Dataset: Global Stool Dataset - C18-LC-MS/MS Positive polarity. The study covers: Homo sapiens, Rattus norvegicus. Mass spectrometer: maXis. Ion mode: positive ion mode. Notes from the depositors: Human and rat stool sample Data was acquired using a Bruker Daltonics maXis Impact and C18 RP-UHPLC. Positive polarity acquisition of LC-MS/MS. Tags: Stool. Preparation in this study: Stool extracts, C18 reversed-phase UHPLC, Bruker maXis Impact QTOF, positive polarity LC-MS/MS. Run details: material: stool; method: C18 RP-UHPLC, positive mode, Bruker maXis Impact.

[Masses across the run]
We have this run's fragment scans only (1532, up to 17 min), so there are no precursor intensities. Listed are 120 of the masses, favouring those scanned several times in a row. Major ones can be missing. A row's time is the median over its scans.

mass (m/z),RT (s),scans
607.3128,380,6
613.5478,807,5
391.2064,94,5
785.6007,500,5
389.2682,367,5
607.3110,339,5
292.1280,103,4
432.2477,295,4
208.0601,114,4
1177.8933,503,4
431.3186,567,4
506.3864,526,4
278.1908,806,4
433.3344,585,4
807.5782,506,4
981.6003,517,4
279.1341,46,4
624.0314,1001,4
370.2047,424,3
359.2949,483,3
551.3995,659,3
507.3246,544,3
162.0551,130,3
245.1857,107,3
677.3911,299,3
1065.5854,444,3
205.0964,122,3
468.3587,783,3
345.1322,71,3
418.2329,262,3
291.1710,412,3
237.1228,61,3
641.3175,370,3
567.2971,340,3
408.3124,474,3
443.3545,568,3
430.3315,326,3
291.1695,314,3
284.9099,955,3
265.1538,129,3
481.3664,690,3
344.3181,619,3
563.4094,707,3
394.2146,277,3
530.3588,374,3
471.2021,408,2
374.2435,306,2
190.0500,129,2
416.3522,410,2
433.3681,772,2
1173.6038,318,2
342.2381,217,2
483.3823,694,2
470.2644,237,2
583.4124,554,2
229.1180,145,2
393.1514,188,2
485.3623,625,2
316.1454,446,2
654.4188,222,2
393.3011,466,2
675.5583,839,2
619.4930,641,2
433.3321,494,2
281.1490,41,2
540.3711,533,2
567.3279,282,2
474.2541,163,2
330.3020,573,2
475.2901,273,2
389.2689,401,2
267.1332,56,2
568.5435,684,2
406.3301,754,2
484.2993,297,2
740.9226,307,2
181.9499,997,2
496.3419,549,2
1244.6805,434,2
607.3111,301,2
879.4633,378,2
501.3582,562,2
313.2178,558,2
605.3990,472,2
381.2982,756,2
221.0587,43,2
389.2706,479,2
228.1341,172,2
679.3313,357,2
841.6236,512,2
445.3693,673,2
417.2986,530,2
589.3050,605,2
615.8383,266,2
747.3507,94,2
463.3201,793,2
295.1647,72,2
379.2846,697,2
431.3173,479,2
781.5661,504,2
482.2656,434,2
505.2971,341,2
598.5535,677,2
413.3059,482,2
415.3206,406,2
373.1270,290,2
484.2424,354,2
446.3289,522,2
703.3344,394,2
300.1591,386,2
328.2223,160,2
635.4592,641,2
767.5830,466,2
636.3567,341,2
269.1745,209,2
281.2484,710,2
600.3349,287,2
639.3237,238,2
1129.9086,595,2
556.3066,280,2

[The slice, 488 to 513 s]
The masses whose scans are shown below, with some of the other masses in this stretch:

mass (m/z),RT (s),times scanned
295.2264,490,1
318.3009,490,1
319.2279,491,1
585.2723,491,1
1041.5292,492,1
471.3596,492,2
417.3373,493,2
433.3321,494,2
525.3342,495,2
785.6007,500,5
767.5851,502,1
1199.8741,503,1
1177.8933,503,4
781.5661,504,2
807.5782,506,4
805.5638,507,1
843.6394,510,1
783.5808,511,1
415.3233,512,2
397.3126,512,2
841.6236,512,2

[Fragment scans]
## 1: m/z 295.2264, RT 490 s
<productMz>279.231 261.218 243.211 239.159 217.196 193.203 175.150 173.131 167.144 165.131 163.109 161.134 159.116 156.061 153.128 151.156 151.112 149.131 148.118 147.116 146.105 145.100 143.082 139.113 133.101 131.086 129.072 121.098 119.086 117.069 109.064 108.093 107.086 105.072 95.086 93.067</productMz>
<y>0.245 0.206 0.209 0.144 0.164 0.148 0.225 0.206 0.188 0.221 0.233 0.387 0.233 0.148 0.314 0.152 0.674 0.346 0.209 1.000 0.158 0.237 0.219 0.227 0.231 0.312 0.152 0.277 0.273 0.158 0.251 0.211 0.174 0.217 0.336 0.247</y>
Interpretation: Tentative composition C18H31O3+. (p = 0.80).
Peaks: m/z 217.196 C16H25+ (loss of C2H6O3); m/z 175.150 C13H19+; m/z 167.144 C11H19O+; m/z 161.134 C12H17+; m/z 159.116 C12H15+; m/z 153.128 C10H17O+; m/z 151.112 C10H15O+; m/z 149.131 C11H17+; m/z 147.116 C11H15+; m/z 145.100 C11H13+; m/z 139.113 C9H15O+; m/z 133.101 C10H13+; m/z 131.086 C10H11+; m/z 119.086 C9H11+; m/z 117.069 C9H9+; m/z 109.064 C7H9O+; m/z 107.086 C8H11+; m/z 95.086 C7H11+

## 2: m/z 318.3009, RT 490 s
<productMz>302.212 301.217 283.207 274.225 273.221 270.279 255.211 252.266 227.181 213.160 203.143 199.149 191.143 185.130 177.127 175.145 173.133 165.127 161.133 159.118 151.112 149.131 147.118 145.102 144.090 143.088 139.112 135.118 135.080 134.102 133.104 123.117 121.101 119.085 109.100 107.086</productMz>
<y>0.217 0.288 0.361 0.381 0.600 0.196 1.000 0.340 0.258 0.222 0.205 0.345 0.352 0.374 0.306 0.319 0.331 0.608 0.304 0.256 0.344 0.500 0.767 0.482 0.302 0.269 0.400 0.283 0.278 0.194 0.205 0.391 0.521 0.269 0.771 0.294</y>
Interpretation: Tentative composition C18H40NO3+. Another ion of the same compound would help confirm this. Much of the strong signal is not assigned to this ion.

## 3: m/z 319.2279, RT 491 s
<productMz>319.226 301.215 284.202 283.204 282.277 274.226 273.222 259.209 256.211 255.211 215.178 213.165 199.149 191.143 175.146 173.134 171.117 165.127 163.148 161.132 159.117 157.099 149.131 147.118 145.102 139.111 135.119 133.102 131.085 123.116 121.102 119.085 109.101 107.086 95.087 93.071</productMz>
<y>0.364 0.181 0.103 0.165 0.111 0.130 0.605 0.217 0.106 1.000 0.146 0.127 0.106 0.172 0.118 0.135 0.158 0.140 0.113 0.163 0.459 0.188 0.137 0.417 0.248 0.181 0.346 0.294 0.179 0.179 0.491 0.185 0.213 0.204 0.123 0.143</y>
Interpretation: Ion formula C20H31O3+; adduct and structure open. (p = 1.00).
Peaks: m/z 319.226 precursor; m/z 301.215 C20H29O2+ (loss of H2O); m/z 283.204 C20H27O+ (loss of 2 H2O); m/z 273.222 C19H29O+ (loss of CH2O2); m/z 255.211 C19H27+ (loss of CH2O2 + H2O); m/z 215.178 C16H23+; m/z 213.165 C16H21+; m/z 199.149 C15H19+; m/z 191.143 C13H19O+; m/z 175.146 C13H19+; m/z 173.134 C13H17+; m/z 171.117 C13H15+; m/z 165.127 C11H17O+; m/z 163.148 C12H19+; m/z 161.132 C12H17+; m/z 159.117 C12H15+; m/z 149.131 C11H17+; m/z 147.118 C11H15+; m/z 145.102 C11H13+; m/z 139.111 C9H15O+; m/z 135.119 C10H15+; m/z 133.102 C10H13+; m/z 131.085 C10H11+; m/z 123.116 C9H15+; m/z 121.102 C9H13+; m/z 119.085 C9H11+; m/z 109.101 C8H13+; m/z 107.086 C8H11+; m/z 95.087 C7H11+; m/z 93.071 C7H9+

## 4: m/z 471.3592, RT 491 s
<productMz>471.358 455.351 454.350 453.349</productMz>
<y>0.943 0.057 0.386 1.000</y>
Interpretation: Tentative composition C29H47N2O3+. A better scan would help confirm this. (p = 0.82).
Peaks: m/z 471.358 precursor; m/z 453.349 C29H45N2O2+ (loss of H2O)

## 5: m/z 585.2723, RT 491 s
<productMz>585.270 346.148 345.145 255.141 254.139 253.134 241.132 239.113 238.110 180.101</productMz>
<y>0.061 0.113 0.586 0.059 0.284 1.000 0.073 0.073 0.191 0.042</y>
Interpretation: Tentative composition C33H37N4O6+. A better scan would help confirm this. (p = 0.77).
Peaks: m/z 585.270 precursor; m/z 253.134 C16H17N2O+; m/z 180.101 C10H14NO2+
Chance of each structure for C33H36N4O6 [M+H]+: C=Cc1c(Cc2[nH]c(C=C3NC(=O)C(C)=C3CCC(=O)O)c(C)c2C=C)[nH]c(C=C2NC(=O)C(C)=C2CCC(=O)O)c1C (0.04); C=Cc1c(Cc2[nH]c(C=C3NC(=O)C(CCC(=O)O)=C3C)c(C)c2C=C)[nH]c(C=C2NC(=O)C(CCC(=O)O)=C2C)c1C (0.03); C=CC1=C(C)C(=O)NC1=Cc1[nH]c(Cc2[nH]c(C=C3NC(=O)C(C)=C3C=C)c(C)c2CCC(=O)O)c(CCC(=O)O)c1C (0.03); C=C=c1c(C)c(O)[nH]c1=Cc1[nH]c(Cc2[nH]c(C=c3[nH]c(O)c(C)c3=C=C)c(C)c2CCC(=O)O)c(CCC(=O)O)c1C (0.03); none of these (0.87)

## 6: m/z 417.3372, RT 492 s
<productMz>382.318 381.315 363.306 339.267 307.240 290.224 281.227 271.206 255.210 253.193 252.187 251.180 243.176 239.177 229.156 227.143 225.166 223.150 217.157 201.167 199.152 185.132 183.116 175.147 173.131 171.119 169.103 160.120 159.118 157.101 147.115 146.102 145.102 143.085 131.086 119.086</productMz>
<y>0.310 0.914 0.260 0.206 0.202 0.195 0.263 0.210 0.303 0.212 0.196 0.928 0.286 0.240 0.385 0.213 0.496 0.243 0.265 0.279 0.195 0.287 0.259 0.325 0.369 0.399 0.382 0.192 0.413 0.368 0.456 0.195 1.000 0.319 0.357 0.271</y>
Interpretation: Level 3: related to the [M+H-2H2O]+ ion of a known compound, CC(CCCC(C)C1CCC2C3C(O)CC4CC(O)C(O)CC4(C)C3CC(O)C12C)C(=O)O, with +H2 -O (-13.9793 Da). That gives C27H45O3+. The scaffold is a hypothesis.
Peaks: m/z 381.315 C27H41O+ (loss of 2 H2O); m/z 363.306 C27H39+ (loss of 3 H2O); m/z 271.206 C19H27O+; m/z 255.210 C19H27+; m/z 243.176 C17H23O+; m/z 229.156 C16H21O+; m/z 225.166 C17H21+; m/z 185.132 C14H17+; m/z 183.116 C14H15+; m/z 173.131 C13H17+; m/z 169.103 C13H13+; m/z 159.118 C12H15+; m/z 157.101 C12H13+; m/z 147.115 C11H15+; m/z 145.102 C11H13+; m/z 143.085 C11H11+; m/z 131.086 C10H11+; m/z 119.086 C9H11+

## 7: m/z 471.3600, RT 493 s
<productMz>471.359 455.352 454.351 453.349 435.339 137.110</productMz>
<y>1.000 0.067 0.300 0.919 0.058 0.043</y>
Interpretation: Tentative composition C29H47N2O3+. A better scan would help confirm this. (p = 0.81).
Peaks: m/z 471.359 precursor; m/z 453.349 C29H45N2O2+ (loss of H2O); m/z 435.339 C29H43N2O+ (loss of 2 H2O)

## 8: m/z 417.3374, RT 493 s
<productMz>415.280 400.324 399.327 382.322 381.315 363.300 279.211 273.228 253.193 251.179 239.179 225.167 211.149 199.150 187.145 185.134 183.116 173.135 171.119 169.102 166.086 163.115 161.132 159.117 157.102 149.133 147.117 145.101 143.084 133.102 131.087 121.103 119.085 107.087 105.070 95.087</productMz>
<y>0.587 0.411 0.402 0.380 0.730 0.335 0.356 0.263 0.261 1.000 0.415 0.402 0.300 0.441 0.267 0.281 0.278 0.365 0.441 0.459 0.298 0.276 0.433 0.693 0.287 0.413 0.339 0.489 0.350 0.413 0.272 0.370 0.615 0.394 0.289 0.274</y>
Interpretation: Ion formula C27H45O3+; adduct and structure open. (p = 0.99). Class: Steroids and steroid derivatives.
Peaks: m/z 399.327 C27H43O2+ (loss of H2O); m/z 381.315 C27H41O+ (loss of 2 H2O); m/z 211.149 C16H19+; m/z 199.150 C15H19+; m/z 185.134 C14H17+; m/z 183.116 C14H15+; m/z 171.119 C13H15+; m/z 169.102 C13H13+; m/z 161.132 C12H17+; m/z 159.117 C12H15+; m/z 157.102 C12H13+; m/z 149.133 C11H17+; m/z 147.117 C11H15+; m/z 145.101 C11H13+; m/z 143.084 C11H11+; m/z 133.102 C10H13+; m/z 131.087 C10H11+; m/z 121.103 C9H13+; m/z 119.085 C9H11+; m/z 107.087 C8H11+; m/z 105.070 C8H9+
Chance of each structure: Calcitriol, C=C1C(=CC=C2CCCC3(C)C2CCC3C(C)CCCC(C)(C)O)CC(O)CC1O as [M+H]+ (0.11); 5beta-Bufol, CC(CCCC(C)(O)CO)C1CCC2C3C(O)CC4CC(O)CCC4(C)C3CC(O)C12C as [M+H-2H2O]+ (0.03); 1alpha,25-Dihydroxy-previtamin D3, CC1=C(C=CC2=CCCC3(C)C2CCC3C(C)CCCC(C)(C)O)CC(O)CC1O as [M+H]+ (0.03); none of these (0.83)

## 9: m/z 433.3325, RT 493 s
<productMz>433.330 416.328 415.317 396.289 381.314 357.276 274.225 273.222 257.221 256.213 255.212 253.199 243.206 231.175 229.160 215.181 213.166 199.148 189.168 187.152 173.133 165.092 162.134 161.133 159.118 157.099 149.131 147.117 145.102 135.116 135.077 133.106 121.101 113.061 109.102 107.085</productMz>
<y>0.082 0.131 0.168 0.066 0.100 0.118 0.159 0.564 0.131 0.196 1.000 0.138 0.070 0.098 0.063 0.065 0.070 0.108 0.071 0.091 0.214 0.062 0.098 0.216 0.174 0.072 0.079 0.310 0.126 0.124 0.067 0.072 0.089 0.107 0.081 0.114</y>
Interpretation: Likely formula C27H44O4 ([M+H]+, ion C27H45O4+). (p = 0.94).
Peaks: m/z 433.330 precursor; m/z 415.317 C27H43O3+ (loss of H2O); m/z 357.276 C24H37O2+ (loss of C3H8O2); m/z 273.222 C19H29O+; m/z 255.212 C19H27+; m/z 231.175 C16H23O+; m/z 229.160 C16H21O+; m/z 215.181 C16H23+; m/z 213.166 C16H21+; m/z 199.148 C15H19+; m/z 173.133 C13H17+; m/z 165.092 C10H13O2+; m/z 161.133 C12H17+; m/z 159.118 C12H15+; m/z 157.099 C12H13+; m/z 149.131 C11H17+; m/z 147.117 C11H15+; m/z 145.102 C11H13+; m/z 135.116 C10H15+; m/z 121.101 C9H13+; m/z 113.061 C6H9O2+; m/z 109.102 C8H13+; m/z 107.085 C8H11+

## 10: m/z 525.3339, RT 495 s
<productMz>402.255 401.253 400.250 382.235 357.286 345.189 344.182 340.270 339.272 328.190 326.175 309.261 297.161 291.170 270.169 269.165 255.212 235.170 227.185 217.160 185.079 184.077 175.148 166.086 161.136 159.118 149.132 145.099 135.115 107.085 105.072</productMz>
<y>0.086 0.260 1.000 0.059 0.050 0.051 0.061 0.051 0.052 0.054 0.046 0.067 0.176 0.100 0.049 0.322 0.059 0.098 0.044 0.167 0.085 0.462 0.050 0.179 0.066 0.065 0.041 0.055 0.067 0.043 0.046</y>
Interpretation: Tentative formulas, best first: C31H45N2O5+ 0.11. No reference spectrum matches.

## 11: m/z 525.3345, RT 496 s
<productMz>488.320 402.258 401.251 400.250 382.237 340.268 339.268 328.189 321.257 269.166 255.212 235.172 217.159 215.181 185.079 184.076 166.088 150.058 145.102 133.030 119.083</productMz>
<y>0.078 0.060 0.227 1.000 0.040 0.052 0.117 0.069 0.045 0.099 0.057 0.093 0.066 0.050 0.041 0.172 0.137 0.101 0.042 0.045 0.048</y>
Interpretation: Tentative formulas, best first: C31H45N2O5+ 0.09. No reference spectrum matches.

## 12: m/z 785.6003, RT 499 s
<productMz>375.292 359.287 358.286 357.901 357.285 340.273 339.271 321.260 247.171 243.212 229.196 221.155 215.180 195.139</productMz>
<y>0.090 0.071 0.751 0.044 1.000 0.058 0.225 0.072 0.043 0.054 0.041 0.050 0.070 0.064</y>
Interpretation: Ion formula C48H81O8+; adduct and structure open. Much of the strong signal is not assigned to this ion.

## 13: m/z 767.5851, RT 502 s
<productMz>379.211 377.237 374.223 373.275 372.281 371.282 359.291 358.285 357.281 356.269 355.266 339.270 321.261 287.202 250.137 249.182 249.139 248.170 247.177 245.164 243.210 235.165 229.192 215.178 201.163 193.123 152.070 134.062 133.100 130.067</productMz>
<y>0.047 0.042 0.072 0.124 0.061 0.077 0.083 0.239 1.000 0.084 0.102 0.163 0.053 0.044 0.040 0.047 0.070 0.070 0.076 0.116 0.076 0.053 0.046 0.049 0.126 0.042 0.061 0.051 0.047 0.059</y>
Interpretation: Likely formula C48H78O7 ([M+H]+, ion C48H79O7+). (p = 0.84). Class: Steroids and steroid derivatives.
Peaks: m/z 379.211 C21H31O6+; m/z 377.237 C22H33O5+; m/z 373.275 C24H37O3+; m/z 371.282 C21H39O5+; m/z 357.281 C24H37O2+; m/z 355.266 C24H35O2+; m/z 339.270 C24H35O+; m/z 287.202 C19H27O2+; m/z 249.182 C16H25O2+; m/z 243.210 C18H27+; m/z 229.192 C17H25+; m/z 215.178 C16H23+; m/z 201.163 C15H21+; m/z 193.123 C12H17O2+; m/z 133.100 C10H13+
Chance of each structure for C48H78O7 [M+H]+: CC(CCC(=O)OC1CCC2(C)C(C1)CC(O)C1C2CCC2(C)C(C(C)CCC(=O)O)CCC12)C1CCC2C3C(O)CC4CC(O)CCC4(C)C3CCC12C (0.07); CC(CCC(=O)OC(=O)CCC(C)C1CCC2C3C(O)CC4CC(O)CCC4(C)C3CCC12C)C1CCC2C3C(O)CC4CC(O)CCC4(C)C3CCC12C (0.06); CC(CCC(=O)OC1CCC2(C)C(CCC3C2CC(O)C2(C)C(C(C)CCC(=O)O)CCC32)C1)C1CCC2C3CCC4CC(O)CCC4(C)C3CC(O)C12C (0.04); CC(CCC(=O)O)C1CCC2C3C(O)CC4CC(OC(=O)CCC(C)C5CCC6C7CCC8CC(O)CCC8(C)C7CC(O)C56C)CCC4(C)C3CCC12C (0.04); none of these (0.79)

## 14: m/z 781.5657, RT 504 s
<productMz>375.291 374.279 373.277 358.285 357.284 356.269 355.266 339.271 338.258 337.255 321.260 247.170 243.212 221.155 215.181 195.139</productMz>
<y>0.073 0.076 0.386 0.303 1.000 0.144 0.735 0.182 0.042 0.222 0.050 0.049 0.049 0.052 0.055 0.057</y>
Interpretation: Ion formula C48H77O8+; adduct and structure open. (p = 0.98).
Peaks: m/z 375.291 C24H39O3+; m/z 373.277 C24H37O3+; m/z 355.266 C24H35O2+; m/z 339.271 C24H35O+; m/z 321.260 C24H33+; m/z 247.170 C16H23O2+; m/z 243.212 C18H27+; m/z 221.155 C14H21O2+; m/z 215.181 C16H23+; m/z 195.139 C12H19O2+

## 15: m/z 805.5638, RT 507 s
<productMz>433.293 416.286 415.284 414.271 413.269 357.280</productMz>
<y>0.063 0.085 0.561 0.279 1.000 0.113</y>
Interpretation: Tentatively CC(CCC(=O)O)C1CCC2C3C(O)CC4CC(OC(=O)CCC(C)C5CCC6C7C(O)CC8CC(O)CCC8(C)C7CC(O)C56C)CCC4(C)C3CCC12C or a related isomer (C48H78O8, [M+Na]+). Another ion of the same compound would help confirm this. (p = 0.50)

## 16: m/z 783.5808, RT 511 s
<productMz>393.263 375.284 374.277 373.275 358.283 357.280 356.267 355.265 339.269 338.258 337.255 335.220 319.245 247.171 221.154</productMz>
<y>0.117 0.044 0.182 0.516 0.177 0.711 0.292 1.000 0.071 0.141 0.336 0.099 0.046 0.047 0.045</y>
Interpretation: Appears at about the same time as scan 15, and together they fit one molecule, C48H78O8, as [M+Na]+ there and [M+H]+ here. Tentatively CC(CCC(=O)O)C1CCC2C3C(O)CC4CC(OC(=O)CCC(C)C5CCC6C7C(O)CC8CC(O)CCC8(C)C7CC(O)C56C)CCC4(C)C3CCC12C or a related isomer (C48H78O8, [M+H]+). (p = 0.51).
Peaks: m/z 393.263 C23H37O5+; m/z 373.275 C24H37O3+; m/z 357.280 C24H37O2+; m/z 355.265 C24H35O2+; m/z 339.269 C24H35O+; m/z 335.220 C20H31O4+; m/z 247.171 C16H23O2+; m/z 221.154 C14H21O2+
Chance of each structure for C48H78O8 [M+H]+: CC(CCC(=O)O)C1CCC2C3C(O)CC4CC(OC(=O)CCC(C)C5CCC6C7C(O)CC8CC(O)CCC8(C)C7CC(O)C56C)CCC4(C)C3CCC12C (0.21); CC(CCC(=O)OC1CCC2(C)C(C1)CC(O)C1C2CC(O)C2(C)C(C(C)CCC(=O)O)CCC12)C1CCC2C3CCC4CC(O)CCC4(C)C3CC(O)C12C (0.10); CC(CCC(=O)OC1CCC2(C)C(C1)CC(O)C1C2CC(O)C2(C)C(C(C)CCC(=O)O)CCC12)C1CCC2C3C(O)CC4CC(O)CCC4(C)C3CCC12C (0.07); none of these (0.62)

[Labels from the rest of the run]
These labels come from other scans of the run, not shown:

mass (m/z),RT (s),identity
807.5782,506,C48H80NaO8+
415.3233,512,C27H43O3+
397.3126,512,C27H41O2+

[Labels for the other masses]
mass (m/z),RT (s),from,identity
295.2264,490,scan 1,tentatively C18H31O3+
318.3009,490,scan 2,tentatively C18H40NO3+ (the spectrum may be mixed)
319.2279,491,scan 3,C20H31O3+
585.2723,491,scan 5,tentatively C33H37N4O6+
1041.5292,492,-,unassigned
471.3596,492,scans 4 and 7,tentatively C29H47N2O3+
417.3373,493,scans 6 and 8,C27H45O3+
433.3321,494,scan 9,probably C27H44O4 [M+H]+
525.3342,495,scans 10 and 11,unassigned
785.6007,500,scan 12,probably C48H81O8+ (the spectrum may be mixed)
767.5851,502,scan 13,probably C48H78O7 [M+H]+
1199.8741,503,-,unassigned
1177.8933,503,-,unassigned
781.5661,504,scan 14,C48H77O8+
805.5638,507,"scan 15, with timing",probably [M+Na]+ of the molecule that gives 783.5808 (C48H78O8)
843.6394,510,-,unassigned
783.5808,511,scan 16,"tentatively CC(CCC(=O)O)C1CCC2C3C(O)CC4CC(OC(=O)CCC(C)C5CCC6C7C(O)CC8CC(O)CCC8(C)C7CC(O)C56C)CCC4(C)C3CCC12C or an isomer, C48H78O8 [M+H]+"
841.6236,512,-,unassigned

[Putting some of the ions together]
- At 511 s, 2 masses probably come from one molecule, tentatively CC(CCC(=O)O)C1CCC2C3C(O)CC4CC(OC(=O)CCC(C)C5CCC6C7C(O)CC8CC(O)CCC8(C)C7CC(O)C56C)CCC4(C)C3CCC12C or an isomer (C48H78O8): 783.5808 [M+H]+ and 805.5638 [M+Na]+.